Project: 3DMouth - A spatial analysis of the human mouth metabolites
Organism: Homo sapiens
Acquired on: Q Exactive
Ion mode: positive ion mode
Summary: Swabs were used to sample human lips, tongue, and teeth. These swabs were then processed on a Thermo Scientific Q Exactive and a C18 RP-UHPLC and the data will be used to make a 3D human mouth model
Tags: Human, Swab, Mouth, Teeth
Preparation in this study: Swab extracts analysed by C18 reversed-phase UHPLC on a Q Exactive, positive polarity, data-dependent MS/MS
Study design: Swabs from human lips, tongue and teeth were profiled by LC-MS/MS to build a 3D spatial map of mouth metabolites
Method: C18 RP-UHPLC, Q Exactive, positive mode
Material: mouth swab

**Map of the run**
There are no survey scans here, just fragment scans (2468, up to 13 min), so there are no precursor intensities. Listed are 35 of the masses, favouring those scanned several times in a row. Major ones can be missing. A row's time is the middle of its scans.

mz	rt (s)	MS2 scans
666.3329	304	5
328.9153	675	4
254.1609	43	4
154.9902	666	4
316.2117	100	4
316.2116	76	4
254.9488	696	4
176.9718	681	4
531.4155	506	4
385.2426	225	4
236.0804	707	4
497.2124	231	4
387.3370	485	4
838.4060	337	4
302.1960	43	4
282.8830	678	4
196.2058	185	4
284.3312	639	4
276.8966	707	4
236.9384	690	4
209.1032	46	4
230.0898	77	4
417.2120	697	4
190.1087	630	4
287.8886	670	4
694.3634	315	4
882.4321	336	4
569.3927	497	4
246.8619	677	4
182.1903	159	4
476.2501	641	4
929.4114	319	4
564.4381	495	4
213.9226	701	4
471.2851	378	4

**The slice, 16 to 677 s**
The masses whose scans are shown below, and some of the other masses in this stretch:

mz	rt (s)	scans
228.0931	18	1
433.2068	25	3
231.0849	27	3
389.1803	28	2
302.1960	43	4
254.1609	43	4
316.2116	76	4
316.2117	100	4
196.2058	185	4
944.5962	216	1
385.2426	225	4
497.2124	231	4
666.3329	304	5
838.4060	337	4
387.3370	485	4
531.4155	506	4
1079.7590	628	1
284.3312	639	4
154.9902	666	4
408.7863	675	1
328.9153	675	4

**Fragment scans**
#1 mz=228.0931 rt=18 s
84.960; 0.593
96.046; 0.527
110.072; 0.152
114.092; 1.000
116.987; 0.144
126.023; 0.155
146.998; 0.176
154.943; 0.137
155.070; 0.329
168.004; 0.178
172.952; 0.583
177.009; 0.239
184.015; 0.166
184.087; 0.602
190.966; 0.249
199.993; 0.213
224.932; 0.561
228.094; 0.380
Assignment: By mass alone: 96.046 C5H6NO+.

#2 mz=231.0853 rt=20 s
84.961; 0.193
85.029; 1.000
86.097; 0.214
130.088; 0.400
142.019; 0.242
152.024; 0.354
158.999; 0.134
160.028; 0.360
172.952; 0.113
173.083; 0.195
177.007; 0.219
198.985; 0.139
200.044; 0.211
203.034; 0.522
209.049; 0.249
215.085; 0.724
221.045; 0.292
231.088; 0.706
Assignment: Mass differences fit CH5N to 200.044, C6H10O4 to 85.029. By mass alone: 85.029 C4H5O2+.

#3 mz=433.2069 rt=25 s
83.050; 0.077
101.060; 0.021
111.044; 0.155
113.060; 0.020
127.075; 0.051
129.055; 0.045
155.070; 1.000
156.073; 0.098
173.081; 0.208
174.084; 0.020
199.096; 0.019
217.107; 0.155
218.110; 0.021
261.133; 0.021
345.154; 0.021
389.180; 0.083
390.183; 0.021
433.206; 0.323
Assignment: [M+H]+ of C20H32O10; best candidate, uncertain: 1,4,7,14,17,20-hexaoxacyclohexacosane-8,13,21,26-tetrone, O=C1CCCCC(=O)OCCOCCOC(=O)CCCCC(=O)OCCOCCO1. Likely class: Carboxylic acids and derivatives.
Assigned peaks: m/z 83.050 C5H7O+; m/z 111.044 C6H7O2+; m/z 127.075 C7H11O2+; m/z 129.055 C6H9O3+; m/z 217.107 C10H17O5+; m/z 389.180 C18H29O9+ (loss of C2H4O); m/z 433.206 precursor
Structure candidates for C20H32O10 [M+H]+, most likely first: 1,4,7,14,17,20-hexaoxacyclohexacosane-8,13,21,26-tetrone, O=C1CCCCC(=O)OCCOCCOC(=O)CCCCC(=O)OCCOCCO1, p=0.67; not listed, p=0.33

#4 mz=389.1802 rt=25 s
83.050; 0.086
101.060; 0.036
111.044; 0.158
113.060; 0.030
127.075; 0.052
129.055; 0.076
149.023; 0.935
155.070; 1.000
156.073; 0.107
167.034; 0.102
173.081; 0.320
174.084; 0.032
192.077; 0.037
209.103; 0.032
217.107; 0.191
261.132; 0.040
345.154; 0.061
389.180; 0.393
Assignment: [M+H]+ of C18H28O9; best candidate, uncertain: 1,4,7,14,17-pentaoxacyclotricosane-8,13,18,23-tetrone, O=C1CCCCC(=O)OCCOC(=O)CCCCC(=O)OCCOCCO1.
Assigned peaks: m/z 83.050 C5H7O+; m/z 111.044 C6H7O2+; m/z 127.075 C7H11O2+; m/z 129.055 C6H9O3+; m/z 149.023 C8H5O3+; m/z 167.034 C8H7O4+; m/z 217.107 C10H17O5+ (loss of C8H12O4); m/z 345.154 C16H25O8+ (loss of C2H4O); m/z 389.180 precursor
Structure candidates for C18H28O9 [M+H]+, most likely first: 1,4,7,14,17-pentaoxacyclotricosane-8,13,18,23-tetrone, O=C1CCCCC(=O)OCCOC(=O)CCCCC(=O)OCCOCCO1, p=0.65; not listed, p=0.35

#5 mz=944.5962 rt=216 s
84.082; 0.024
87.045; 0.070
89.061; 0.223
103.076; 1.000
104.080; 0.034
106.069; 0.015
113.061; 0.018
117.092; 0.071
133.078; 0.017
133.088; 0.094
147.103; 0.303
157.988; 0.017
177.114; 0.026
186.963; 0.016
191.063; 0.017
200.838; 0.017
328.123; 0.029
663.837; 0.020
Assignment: By mass alone: 117.092 C6H13O2+, 89.061 C4H9O2+, 87.045 C4H7O2+. Commonly read as 89.061 (polyethylene glycol unit), though other structures fit.

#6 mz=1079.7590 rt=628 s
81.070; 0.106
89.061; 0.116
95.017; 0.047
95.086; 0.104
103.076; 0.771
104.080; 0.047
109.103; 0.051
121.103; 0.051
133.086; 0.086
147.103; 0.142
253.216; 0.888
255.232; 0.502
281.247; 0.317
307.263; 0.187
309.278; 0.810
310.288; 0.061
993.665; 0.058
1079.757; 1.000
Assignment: By mass alone: 121.103 C9H13+, 109.103 C8H13+, 95.086 C7H11+, 89.061 C4H9O2+, 81.070 C6H9+.

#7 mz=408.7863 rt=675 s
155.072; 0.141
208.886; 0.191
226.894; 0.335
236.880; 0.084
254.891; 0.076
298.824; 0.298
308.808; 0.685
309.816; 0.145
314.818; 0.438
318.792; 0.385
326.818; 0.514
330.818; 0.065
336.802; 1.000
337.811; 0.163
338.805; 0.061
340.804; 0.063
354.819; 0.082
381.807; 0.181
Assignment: Likely inorganic or metal-containing ion.

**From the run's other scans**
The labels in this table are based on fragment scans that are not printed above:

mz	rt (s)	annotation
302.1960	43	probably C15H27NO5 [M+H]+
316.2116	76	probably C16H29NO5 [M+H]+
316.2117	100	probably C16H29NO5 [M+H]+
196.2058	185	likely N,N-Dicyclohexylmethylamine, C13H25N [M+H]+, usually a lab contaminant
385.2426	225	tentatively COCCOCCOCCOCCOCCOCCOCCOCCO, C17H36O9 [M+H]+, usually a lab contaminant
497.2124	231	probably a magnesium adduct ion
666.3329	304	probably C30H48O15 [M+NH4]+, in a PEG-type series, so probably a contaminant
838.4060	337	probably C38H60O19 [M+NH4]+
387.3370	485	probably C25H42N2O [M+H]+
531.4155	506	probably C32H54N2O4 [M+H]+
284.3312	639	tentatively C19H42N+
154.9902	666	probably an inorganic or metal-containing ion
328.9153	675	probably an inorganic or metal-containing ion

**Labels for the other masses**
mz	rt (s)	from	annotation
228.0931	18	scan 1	unlabelled
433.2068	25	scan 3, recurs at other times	tentatively 1,4,7,14,17,20-hexaoxacyclohexacosane-8,13,21,26-tetrone, C20H32O10 [M+H]+, usually a lab contaminant (perhaps background, or a peak's tail)
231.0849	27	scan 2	unlabelled
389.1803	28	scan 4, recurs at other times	tentatively 1,4,7,14,17-pentaoxacyclotricosane-8,13,18,23-tetrone, C18H28O9 [M+H]+, usually a lab contaminant (perhaps background, or a peak's tail)
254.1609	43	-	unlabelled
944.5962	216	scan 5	unlabelled
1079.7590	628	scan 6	unlabelled
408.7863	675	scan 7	probably an inorganic or metal-containing ion